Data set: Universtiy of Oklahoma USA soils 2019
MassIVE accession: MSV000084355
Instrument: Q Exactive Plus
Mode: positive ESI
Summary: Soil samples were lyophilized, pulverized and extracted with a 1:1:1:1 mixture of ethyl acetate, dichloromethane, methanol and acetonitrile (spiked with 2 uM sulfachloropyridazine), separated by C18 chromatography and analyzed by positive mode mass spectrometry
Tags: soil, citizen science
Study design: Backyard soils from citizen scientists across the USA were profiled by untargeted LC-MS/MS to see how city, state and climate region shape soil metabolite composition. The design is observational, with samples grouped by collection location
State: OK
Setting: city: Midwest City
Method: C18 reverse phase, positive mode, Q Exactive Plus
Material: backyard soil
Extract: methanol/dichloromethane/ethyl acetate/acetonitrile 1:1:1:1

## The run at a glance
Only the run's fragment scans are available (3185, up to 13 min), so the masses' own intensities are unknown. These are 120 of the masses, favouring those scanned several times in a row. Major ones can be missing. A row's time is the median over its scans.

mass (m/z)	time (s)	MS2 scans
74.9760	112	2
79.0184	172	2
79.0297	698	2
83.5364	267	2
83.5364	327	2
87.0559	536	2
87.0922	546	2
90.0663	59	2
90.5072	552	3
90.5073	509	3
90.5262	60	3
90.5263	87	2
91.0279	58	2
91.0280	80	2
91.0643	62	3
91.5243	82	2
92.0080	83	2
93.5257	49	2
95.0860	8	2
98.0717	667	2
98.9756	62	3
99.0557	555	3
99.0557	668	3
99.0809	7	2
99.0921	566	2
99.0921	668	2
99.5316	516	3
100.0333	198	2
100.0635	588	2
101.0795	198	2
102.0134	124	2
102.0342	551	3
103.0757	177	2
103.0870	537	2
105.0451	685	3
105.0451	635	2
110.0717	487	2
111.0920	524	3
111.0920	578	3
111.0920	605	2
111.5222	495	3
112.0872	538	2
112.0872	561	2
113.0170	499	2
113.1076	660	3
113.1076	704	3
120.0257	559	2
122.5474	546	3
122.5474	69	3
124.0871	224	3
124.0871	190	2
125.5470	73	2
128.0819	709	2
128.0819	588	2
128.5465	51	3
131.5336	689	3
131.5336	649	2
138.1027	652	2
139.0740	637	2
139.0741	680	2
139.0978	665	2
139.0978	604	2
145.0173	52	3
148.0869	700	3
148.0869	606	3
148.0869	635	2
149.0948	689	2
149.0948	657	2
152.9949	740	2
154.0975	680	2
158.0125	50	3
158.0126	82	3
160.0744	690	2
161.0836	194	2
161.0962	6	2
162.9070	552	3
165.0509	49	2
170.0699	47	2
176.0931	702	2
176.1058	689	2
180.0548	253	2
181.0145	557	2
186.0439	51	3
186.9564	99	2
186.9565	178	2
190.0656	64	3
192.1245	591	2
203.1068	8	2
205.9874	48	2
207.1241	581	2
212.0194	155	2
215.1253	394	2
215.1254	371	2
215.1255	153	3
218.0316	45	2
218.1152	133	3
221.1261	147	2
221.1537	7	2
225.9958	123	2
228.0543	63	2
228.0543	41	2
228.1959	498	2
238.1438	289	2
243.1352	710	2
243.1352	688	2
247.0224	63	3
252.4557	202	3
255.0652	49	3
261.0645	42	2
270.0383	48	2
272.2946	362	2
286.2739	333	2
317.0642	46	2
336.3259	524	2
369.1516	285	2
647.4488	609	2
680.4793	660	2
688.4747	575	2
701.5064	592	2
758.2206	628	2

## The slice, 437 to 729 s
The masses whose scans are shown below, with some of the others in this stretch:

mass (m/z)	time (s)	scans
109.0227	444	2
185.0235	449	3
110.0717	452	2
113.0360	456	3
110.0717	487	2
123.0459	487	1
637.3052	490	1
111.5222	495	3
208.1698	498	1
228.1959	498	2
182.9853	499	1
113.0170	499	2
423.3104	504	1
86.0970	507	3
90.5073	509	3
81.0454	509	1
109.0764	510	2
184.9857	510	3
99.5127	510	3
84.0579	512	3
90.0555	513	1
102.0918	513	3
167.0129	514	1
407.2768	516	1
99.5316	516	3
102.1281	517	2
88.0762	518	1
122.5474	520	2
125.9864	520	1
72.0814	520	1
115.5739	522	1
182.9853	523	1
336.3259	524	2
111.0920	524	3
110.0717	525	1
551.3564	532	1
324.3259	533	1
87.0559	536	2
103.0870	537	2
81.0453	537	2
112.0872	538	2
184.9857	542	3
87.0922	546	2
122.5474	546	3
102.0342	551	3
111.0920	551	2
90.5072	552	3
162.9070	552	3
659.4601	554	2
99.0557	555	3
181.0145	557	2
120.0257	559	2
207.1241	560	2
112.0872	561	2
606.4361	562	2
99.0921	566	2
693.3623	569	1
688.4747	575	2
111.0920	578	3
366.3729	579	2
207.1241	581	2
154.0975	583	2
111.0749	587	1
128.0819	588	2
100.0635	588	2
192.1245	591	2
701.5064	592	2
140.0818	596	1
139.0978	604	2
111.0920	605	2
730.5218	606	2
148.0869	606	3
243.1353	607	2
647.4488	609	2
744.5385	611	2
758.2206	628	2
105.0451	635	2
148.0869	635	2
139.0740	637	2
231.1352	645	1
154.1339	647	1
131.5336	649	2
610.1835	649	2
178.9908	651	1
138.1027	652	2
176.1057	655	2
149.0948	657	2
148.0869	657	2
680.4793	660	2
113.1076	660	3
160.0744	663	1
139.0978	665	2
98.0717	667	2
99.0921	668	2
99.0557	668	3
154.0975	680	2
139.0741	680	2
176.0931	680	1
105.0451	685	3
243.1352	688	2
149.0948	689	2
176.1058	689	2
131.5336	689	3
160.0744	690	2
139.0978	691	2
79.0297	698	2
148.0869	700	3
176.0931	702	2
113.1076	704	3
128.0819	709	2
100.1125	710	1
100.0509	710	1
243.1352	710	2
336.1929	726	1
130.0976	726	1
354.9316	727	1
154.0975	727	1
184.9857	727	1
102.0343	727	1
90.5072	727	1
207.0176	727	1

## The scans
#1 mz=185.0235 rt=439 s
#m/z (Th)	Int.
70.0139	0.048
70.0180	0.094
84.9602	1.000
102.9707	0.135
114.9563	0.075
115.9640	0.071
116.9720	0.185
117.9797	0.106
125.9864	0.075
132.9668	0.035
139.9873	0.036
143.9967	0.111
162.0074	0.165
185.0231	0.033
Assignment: Probably not a sample metabolite as such: calcium adduct ion, CaC5H9N2O3+.

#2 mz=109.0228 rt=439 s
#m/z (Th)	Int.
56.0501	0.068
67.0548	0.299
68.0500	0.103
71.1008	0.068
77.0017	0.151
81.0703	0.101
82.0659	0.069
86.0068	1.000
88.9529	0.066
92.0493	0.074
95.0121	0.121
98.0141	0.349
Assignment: No formula scored well. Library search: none.

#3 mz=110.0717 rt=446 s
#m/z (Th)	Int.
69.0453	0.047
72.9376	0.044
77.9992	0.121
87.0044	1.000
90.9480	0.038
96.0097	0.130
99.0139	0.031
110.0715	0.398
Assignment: Ion formula probably C5H8N3+. This scan alone may not settle the call. Much of the strong signal is not assigned to this ion.

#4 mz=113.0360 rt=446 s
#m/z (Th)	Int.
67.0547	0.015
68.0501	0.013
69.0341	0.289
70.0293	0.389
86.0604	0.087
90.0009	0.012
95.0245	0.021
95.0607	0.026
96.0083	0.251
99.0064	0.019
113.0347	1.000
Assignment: Tentatively Uracil, O=c1cc[nH]c(=O)[nH]1 (C4H4N2O2, [M+H]+).
Assigned peaks:
  70.0293 C3H4NO+ (HNCO lost)
  95.0245 C4H3N2O+ (H2O lost)
  96.0083 C4H2NO2+ (NH3 lost)
  113.0347 precursor
Structure candidates for C4H4N2O2 [M+H]+, most likely first:
  Uracil, O=c1cc[nH]c(=O)[nH]1, p=0.52
  something else, p=0.48

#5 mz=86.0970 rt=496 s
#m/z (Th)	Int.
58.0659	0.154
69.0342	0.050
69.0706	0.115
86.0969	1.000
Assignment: Likely formula C5H11N ([M+H]+, ion C5H12N+).
Assigned peaks:
  58.0659 C3H8N+ (C2H4 lost)
  69.0706 C5H9+ (NH3 lost)
  86.0969 precursor
Structure candidates for C5H11N [M+H]+, most likely first:
  Piperidine, C1CCNCC1, p=0.41
  3-methylbutan-1-imine, CC(C)CC=N, p=0.10
  2-methylbutan-1-imine, CCC(C)C=N, p=0.04
  something else, p=0.45

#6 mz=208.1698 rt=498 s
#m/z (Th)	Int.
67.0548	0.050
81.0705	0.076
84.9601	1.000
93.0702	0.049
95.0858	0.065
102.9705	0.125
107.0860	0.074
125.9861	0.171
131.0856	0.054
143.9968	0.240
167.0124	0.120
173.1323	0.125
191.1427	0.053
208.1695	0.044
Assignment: Ion formula probably C13H22NO+. Much of the strong signal is not assigned to this ion.

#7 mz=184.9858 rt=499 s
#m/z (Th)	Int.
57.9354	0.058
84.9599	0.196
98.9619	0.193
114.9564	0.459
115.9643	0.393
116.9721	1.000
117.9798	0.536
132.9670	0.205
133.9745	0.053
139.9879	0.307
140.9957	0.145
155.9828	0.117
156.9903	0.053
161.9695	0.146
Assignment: Likely inorganic or metal-containing ion.

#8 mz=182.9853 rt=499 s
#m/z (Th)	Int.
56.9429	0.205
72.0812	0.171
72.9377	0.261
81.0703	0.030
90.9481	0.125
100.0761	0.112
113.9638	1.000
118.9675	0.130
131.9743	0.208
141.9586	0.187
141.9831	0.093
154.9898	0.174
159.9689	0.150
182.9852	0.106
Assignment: Likely inorganic or metal-containing ion.

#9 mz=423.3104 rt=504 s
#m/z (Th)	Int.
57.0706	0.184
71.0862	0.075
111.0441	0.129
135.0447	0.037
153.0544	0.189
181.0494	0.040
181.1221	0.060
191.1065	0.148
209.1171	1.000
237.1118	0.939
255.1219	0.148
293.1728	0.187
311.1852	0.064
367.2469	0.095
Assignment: Likely formula C25H42O5 ([M+H]+, ion C25H43O5+).
Assigned peaks:
  57.0706 C4H9+
  71.0862 C5H11+
  111.0441 C6H7O2+
  153.0544 C8H9O3+
  181.0494 C9H9O4+
  181.1221 C11H17O2+
  191.1065 C12H15O2+
  209.1171 C12H17O3+
  237.1118 C13H17O4+ (C12H26O lost)
  255.1219 C13H19O5+ (C12H24 lost)
  311.1852 C17H27O5+ (C8H16 lost)
  367.2469 C21H35O5+ (C4H8 lost)

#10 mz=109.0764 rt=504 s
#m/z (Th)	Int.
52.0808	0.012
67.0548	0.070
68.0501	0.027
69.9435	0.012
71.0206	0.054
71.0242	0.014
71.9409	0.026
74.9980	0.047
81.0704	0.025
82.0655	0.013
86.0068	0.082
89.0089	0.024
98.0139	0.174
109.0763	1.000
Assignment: Likely formula C6H8N2 ([M+H]+, ion C6H9N2+).

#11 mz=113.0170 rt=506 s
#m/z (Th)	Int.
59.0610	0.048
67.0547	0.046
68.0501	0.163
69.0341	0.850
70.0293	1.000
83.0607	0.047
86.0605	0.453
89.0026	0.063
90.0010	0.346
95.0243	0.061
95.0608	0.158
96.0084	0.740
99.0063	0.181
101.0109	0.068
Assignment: No formula scored well. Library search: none.

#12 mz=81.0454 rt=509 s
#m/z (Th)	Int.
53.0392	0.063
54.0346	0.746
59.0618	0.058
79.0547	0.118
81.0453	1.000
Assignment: Likely formula C4H4N2 ([M+H]+, ion C4H5N2+).
Assigned peaks:
  54.0346 C3H4N+ (HCN lost)
  81.0453 precursor
Structure candidates for C4H4N2 [M+H]+, most likely first:
  Pyrazine, c1cnccn1, p=0.22
  Pyrimidine, c1cncnc1, p=0.16
  Pyridazine, c1ccnnc1, p=0.05
  something else, p=0.57

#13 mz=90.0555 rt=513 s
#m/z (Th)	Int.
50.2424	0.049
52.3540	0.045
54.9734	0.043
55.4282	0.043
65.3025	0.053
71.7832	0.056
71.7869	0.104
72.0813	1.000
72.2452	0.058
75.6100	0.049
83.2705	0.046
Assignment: The ion is C3H8NO2+. This scan alone may not settle the call. Much of the strong signal is not assigned to this ion.

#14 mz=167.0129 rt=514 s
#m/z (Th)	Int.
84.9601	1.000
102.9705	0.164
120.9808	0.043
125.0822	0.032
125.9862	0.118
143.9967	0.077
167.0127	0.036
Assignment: Probably not a sample metabolite as such: calcium adduct ion, CaC5H7N2O2+.

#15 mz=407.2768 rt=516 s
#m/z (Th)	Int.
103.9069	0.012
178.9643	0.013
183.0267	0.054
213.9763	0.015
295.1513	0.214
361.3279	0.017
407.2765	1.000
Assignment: Likely formula C22H40O5 ([M+Na]+, ion C22H40NaO5+). This scan alone may not settle the call.
Assigned peaks:
  183.0267 C6H8NaO5+
  295.1513 C14H24NaO5+ (C8H16 lost)
  407.2765 precursor
Structure candidates for C22H40O5 [M+Na]+, most likely first:
  bis(2-ethylhexyl) oxolane-2,5-dicarboxylate, CCCCC(CC)COC(=O)C1CCC(C(=O)OCC(CC)CCCC)O1, p=0.15
  something else, p=0.85

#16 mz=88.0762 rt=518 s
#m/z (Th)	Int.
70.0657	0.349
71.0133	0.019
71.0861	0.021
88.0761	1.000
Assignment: Likely formula C4H9NO ([M+H]+, ion C4H10NO+).
Assigned peaks:
  70.0657 C4H8N+ (H2O lost)
  88.0761 precursor
Structure candidates for C4H9NO [M+H]+, most likely first:
  2-(1-Aziridinyl)ethanol, OCCN1CC1, p=0.28
  (1-methylaziridin-2-yl)methanol, CN1CC1CO, p=0.05
  3-aminobut-3-en-2-ol, C=C(N)C(C)O, p=0.04
  something else, p=0.63

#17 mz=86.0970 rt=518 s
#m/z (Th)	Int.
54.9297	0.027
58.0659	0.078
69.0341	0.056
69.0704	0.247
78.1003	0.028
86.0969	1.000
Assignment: Likely formula C5H11N ([M+H]+, ion C5H12N+).
Assigned peaks:
  58.0659 C3H8N+ (C2H4 lost)
  69.0704 C5H9+ (NH3 lost)
  86.0969 precursor
Structure candidates for C5H11N [M+H]+, most likely first:
  Piperidine, C1CCNCC1, p=0.40
  3-methylbutan-1-imine, CC(C)CC=N, p=0.10
  2-methylbutan-1-imine, CCC(C)C=N, p=0.04
  something else, p=0.46

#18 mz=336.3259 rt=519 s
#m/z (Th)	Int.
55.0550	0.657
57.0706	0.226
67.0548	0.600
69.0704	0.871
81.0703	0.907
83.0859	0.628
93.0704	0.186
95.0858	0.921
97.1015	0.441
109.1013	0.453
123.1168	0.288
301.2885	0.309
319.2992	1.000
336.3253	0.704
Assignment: A weak lead: FA 22:2 amide, C22H41NO, [M+H]+.
Assigned peaks:
  55.0550 C4H7+
  57.0706 C4H9+
  67.0548 C5H7+
  69.0704 C5H9+
  81.0703 C6H9+
  83.0859 C6H11+
  93.0704 C7H9+
  95.0858 C7H11+
  97.1015 C7H13+
  109.1013 C8H13+
  123.1168 C9H15+
  301.2885 C22H37+ (H2O + NH3 lost)
  319.2992 C22H39O+ (NH3 lost)
  336.3253 precursor

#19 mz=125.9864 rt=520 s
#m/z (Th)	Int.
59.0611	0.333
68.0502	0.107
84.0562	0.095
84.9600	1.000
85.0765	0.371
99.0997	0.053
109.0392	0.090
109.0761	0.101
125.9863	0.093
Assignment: Likely inorganic or metal-containing ion. This scan alone may not settle the call.

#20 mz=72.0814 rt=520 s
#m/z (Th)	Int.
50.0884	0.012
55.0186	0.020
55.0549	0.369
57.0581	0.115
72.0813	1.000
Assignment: Ion formula probably C4H10N+.
Assigned peaks:
  55.0549 C4H7+ (NH3 lost)
  72.0813 precursor

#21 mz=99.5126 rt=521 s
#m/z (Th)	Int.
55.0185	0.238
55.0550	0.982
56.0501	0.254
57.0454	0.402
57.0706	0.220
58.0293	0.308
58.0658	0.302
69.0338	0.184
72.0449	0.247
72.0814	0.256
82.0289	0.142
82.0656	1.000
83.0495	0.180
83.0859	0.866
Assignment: No formula scored well. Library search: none.

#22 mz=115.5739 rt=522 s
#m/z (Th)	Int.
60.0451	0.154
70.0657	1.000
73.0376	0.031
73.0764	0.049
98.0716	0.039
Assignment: No formula scored well. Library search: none.

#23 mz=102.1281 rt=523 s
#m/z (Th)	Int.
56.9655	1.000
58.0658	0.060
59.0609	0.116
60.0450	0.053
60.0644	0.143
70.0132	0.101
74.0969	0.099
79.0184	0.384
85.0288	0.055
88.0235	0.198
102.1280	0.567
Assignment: Ion formula probably C6H16N+. Much of the strong signal is not assigned to this ion.

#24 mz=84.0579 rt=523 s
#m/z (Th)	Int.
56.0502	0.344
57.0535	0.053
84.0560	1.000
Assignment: Likely formula C3H5N3 ([M+H]+, ion C3H6N3+).

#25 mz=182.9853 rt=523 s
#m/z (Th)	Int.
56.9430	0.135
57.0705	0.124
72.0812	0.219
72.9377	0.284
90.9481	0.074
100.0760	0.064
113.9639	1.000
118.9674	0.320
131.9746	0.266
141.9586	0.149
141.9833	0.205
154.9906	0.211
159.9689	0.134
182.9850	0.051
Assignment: Likely inorganic or metal-containing ion.

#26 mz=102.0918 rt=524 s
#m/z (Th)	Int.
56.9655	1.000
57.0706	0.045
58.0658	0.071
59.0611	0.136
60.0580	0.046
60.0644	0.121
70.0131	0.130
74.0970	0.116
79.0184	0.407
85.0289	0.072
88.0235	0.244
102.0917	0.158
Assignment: The ion is C5H12NO+. Possibly formed in the source. Much of the strong signal is not assigned to this ion.

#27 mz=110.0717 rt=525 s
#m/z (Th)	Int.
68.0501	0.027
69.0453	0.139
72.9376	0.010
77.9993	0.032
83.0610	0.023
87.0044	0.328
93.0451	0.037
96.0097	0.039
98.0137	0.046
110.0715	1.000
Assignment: Ion formula probably C5H8N3+.

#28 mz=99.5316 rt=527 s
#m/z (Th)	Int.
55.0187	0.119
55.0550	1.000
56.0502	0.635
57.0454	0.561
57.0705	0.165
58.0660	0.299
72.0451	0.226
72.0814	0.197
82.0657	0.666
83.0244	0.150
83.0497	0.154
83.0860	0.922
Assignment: No formula scored well. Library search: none.

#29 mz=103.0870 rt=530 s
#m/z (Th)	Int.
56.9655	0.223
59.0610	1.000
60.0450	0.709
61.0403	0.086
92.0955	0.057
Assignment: Likely formula C4H10N2O ([M+H]+, ion C4H11N2O+).
Assigned peaks:
  59.0610 C2H7N2+ (C2H4O lost)
  60.0450 C2H6NO+ (C2H5N lost)
Structure candidates for C4H10N2O [M+H]+, most likely first:
  2,5-dimethyl-1,3,4-oxadiazolidine, CC1NNC(C)O1, p=0.07
  N',N'-dimethylacetohydrazide, CC(=O)NN(C)C, p=0.04
  something else, p=0.89

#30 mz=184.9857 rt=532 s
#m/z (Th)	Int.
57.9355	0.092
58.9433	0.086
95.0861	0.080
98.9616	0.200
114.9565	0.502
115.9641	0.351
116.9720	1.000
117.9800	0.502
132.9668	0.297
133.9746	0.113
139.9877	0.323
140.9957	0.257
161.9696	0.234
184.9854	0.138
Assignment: Likely inorganic or metal-containing ion.

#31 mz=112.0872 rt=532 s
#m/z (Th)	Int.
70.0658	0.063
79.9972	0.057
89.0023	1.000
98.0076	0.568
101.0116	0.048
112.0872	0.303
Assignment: Likely formula C5H9N3 ([M+H]+, ion C5H10N3+). Much of the strong signal is not assigned to this ion.

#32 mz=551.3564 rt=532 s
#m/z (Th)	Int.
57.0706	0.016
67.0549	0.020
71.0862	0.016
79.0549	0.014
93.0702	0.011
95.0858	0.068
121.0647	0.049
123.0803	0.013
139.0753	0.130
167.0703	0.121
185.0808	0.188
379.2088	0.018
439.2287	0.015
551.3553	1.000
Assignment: Likely formula C29H52O8 ([M+Na]+, ion C29H52NaO8+).
Assigned peaks:
  57.0706 C4H9+
  67.0549 C5H7+
  71.0862 C5H11+
  79.0549 C6H7+
  93.0702 C7H9+
  95.0858 C7H11+
  121.0647 C8H9O+
  123.0803 C8H11O+
  139.0753 C8H11O2+
  167.0703 C9H11O3+
  185.0808 C9H13O4+
  379.2088 C19H32NaO6+ (C10H20O2 lost)
  439.2287 C21H36NaO8+ (C8H16 lost)
  551.3553 precursor

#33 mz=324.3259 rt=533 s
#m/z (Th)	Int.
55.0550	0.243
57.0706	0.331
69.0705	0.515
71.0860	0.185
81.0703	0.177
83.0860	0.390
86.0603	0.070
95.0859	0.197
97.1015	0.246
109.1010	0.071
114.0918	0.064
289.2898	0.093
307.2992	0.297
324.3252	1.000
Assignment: Probably FA 21:1 amide, C21H41NO, as [M+H]+.
Assigned peaks:
  55.0550 C4H7+
  57.0706 C4H9+
  69.0705 C5H9+
  71.0860 C5H11+
  81.0703 C6H9+
  83.0860 C6H11+
  86.0603 C4H8NO+
  95.0859 C7H11+
  97.1015 C7H13+
  109.1010 C8H13+
  114.0918 C6H12NO+
  289.2898 C21H37+ (H2O + NH3 lost)
  307.2992 C21H39O+ (NH3 lost)
  324.3252 precursor

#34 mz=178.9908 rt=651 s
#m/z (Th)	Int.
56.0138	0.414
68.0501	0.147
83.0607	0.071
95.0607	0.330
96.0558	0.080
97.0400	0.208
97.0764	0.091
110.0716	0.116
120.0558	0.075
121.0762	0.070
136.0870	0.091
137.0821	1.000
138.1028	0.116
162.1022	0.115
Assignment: No formula scored well. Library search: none.

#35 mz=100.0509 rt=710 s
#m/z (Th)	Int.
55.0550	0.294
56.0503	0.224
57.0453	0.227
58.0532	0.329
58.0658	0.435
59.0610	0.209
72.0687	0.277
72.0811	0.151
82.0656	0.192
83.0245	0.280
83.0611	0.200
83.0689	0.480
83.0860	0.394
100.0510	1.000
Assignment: Mass differences fit NH3 to 83.0245, HNCO to 57.0453. Low-mass fragments fit 83.0245 C3H3N2O+, 57.0453 C2H5N2+, 56.0503 C3H6N+, 55.0550 C4H7+. No formula scored well. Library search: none.

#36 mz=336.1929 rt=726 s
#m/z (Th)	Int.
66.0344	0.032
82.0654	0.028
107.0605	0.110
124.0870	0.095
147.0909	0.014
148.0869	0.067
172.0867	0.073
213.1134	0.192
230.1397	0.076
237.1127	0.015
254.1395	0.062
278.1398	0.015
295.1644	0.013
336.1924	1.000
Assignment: Likely formula C18H21N7 ([M+H]+, ion C18H22N7+).
Assigned peaks:
  66.0344 C4H4N+
  82.0654 C5H8N+
  107.0605 C6H7N2+
  124.0870 C6H10N3+
  148.0869 C8H10N3+ (C10H12N4 lost)
  172.0867 C10H10N3+ (C8H12N4 lost)
  213.1134 C12H13N4+ (C6H9N3 lost)
  230.1397 C12H16N5+ (C6H6N2 lost)
  237.1127 C14H13N4+ (C4H9N3 lost)
  254.1395 C14H16N5+ (C4H6N2 lost)
  278.1398 C16H16N5+ (C2H6N2 lost)
  336.1924 precursor

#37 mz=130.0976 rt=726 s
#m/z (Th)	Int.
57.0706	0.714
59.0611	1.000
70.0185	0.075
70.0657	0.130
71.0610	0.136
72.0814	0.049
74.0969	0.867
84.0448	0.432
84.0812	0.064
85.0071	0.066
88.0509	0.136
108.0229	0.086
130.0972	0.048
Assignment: Likely formula C5H11N3O ([M+H]+, ion C5H12N3O+).
Assigned peaks:
  57.0706 C4H9+ (CH3N3O lost)
  59.0611 C2H7N2+ (C3H5NO lost)
  70.0657 C4H8N+ (CH4N2O lost)
  71.0610 C3H7N2+ (C2H5NO lost)
  72.0814 C4H10N+ (CH2N2O lost)
  74.0969 C4H12N+ (CN2O lost)
  84.0448 C4H6NO+ (CH6N2 lost)
  130.0972 precursor

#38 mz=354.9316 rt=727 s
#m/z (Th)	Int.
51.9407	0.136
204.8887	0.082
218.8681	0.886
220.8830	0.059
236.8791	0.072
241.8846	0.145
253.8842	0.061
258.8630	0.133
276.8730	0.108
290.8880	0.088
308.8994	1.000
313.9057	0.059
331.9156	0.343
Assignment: Likely inorganic or metal-containing ion.

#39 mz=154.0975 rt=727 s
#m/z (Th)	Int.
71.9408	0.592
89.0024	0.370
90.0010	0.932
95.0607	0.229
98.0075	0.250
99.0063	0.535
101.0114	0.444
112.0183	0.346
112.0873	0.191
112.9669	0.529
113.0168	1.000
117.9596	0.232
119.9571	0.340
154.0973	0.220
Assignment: Likely formula C7H11N3O ([M+H]+, ion C7H12N3O+). Much of the strong signal is not assigned to this ion.

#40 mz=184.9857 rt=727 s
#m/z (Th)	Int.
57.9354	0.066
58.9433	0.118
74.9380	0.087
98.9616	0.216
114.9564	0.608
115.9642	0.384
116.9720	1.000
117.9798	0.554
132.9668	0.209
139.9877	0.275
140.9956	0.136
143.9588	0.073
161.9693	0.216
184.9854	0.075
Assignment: Likely inorganic or metal-containing ion.

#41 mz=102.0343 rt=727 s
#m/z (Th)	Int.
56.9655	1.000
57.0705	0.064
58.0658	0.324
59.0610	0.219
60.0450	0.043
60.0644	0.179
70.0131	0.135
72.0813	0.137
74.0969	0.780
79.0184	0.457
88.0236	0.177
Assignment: No formula scored well. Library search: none.

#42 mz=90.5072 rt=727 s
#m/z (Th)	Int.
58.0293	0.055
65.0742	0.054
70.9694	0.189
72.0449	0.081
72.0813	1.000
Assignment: No formula scored well. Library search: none.

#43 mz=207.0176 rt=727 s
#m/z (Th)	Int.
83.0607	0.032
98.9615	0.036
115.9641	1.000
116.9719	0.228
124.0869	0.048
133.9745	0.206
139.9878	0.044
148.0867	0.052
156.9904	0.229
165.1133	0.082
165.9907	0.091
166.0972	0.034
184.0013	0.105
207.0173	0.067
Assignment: Likely inorganic or metal-containing ion.

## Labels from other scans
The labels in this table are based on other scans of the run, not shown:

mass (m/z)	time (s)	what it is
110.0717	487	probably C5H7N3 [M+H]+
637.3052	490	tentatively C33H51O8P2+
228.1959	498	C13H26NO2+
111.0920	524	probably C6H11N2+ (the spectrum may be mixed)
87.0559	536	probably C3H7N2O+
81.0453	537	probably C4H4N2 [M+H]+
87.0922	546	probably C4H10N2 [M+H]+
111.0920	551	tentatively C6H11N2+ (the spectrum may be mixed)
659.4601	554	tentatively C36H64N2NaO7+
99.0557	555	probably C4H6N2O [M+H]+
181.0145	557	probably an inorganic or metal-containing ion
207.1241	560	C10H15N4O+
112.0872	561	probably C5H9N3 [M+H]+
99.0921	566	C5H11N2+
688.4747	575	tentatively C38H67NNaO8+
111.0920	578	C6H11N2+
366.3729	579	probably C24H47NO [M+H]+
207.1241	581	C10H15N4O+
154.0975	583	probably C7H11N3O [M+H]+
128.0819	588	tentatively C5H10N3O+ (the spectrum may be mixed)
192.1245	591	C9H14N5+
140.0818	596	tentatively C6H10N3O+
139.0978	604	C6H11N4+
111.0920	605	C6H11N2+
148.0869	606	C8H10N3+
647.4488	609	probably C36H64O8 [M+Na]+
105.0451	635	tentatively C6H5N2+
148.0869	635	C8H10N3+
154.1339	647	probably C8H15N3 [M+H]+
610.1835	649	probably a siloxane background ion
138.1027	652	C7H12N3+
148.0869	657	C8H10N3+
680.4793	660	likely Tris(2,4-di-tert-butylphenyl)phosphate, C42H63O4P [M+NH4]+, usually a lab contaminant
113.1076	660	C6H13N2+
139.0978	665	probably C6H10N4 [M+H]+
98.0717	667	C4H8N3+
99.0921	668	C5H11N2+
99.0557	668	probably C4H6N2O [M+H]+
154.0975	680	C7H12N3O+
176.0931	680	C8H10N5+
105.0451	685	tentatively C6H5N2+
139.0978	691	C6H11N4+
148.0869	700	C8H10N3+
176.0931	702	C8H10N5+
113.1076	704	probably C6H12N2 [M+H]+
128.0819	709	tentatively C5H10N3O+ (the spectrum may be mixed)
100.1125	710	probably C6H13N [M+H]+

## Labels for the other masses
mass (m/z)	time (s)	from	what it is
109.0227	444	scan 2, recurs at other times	not assigned (perhaps background, or a peak's tail)
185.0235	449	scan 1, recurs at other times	probably a calcium adduct ion (perhaps background, or a peak's tail)
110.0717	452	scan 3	tentatively C5H8N3+ (the spectrum may be mixed)
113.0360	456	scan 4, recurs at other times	tentatively Uracil, C4H4N2O2 [M+H]+ (perhaps background, or a peak's tail)
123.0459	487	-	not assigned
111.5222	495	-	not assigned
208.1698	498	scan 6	tentatively C13H22NO+ (the spectrum may be mixed)
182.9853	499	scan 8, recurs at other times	probably an inorganic or metal-containing ion (perhaps background, or a peak's tail)
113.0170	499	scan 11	not assigned
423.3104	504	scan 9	probably C25H42O5 [M+H]+
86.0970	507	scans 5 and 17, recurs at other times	probably C5H11N [M+H]+ (perhaps background, or a peak's tail)
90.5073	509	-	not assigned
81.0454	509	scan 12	probably C4H4N2 [M+H]+
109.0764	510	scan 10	probably C6H8N2 [M+H]+
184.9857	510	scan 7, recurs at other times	probably an inorganic or metal-containing ion (perhaps background, or a peak's tail)
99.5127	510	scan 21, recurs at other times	not assigned (perhaps background, or a peak's tail)
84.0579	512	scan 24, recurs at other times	probably C3H5N3 [M+H]+ (perhaps background, or a peak's tail)
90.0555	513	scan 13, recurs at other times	probably C3H8NO2+ (the spectrum may be mixed) (perhaps background, or a peak's tail)
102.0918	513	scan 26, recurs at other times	probably C5H12NO+ (the spectrum may be mixed) (perhaps background, or a peak's tail)
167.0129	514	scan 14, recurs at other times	probably a calcium adduct ion (perhaps background, or a peak's tail)
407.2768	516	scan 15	probably C22H40O5 [M+Na]+
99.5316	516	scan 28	not assigned
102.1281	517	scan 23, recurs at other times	tentatively C6H16N+ (the spectrum may be mixed) (perhaps background, or a peak's tail)
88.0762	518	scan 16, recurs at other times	probably C4H9NO [M+H]+ (perhaps background, or a peak's tail)
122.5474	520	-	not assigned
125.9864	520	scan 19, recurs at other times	probably an inorganic or metal-containing ion (perhaps background, or a peak's tail)
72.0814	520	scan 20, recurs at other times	tentatively C4H10N+ (perhaps background, or a peak's tail)
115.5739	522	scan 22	not assigned
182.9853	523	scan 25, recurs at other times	probably an inorganic or metal-containing ion (perhaps background, or a peak's tail)
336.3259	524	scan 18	tentatively FA 22:2 amide, C22H41NO [M+H]+, usually a lab contaminant
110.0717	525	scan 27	tentatively C5H8N3+
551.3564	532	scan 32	probably C29H52O8 [M+Na]+
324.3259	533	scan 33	likely FA 21:1 amide, C21H41NO [M+H]+
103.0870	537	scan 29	probably C4H10N2O [M+H]+
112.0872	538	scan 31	probably C5H9N3 [M+H]+ (the spectrum may be mixed)
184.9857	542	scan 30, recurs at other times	probably an inorganic or metal-containing ion (perhaps background, or a peak's tail)
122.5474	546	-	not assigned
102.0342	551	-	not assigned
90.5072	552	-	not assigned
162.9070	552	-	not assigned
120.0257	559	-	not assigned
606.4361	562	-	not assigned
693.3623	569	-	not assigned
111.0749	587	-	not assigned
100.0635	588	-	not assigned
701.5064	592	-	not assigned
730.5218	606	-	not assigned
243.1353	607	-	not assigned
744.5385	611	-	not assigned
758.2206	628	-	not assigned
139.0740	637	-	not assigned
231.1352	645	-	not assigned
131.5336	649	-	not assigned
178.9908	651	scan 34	not assigned
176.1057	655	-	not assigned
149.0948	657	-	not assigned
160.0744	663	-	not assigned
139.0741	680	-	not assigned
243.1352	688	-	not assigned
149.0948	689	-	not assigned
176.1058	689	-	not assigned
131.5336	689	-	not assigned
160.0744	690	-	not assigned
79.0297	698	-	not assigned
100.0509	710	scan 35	not assigned
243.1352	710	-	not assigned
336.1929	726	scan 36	probably C18H21N7 [M+H]+
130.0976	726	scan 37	probably C5H11N3O [M+H]+
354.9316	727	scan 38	probably an inorganic or metal-containing ion
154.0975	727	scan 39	probably C7H11N3O [M+H]+ (the spectrum may be mixed)
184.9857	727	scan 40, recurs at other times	probably an inorganic or metal-containing ion (perhaps background, or a peak's tail)
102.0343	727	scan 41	not assigned
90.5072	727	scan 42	not assigned
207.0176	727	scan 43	probably an inorganic or metal-containing ion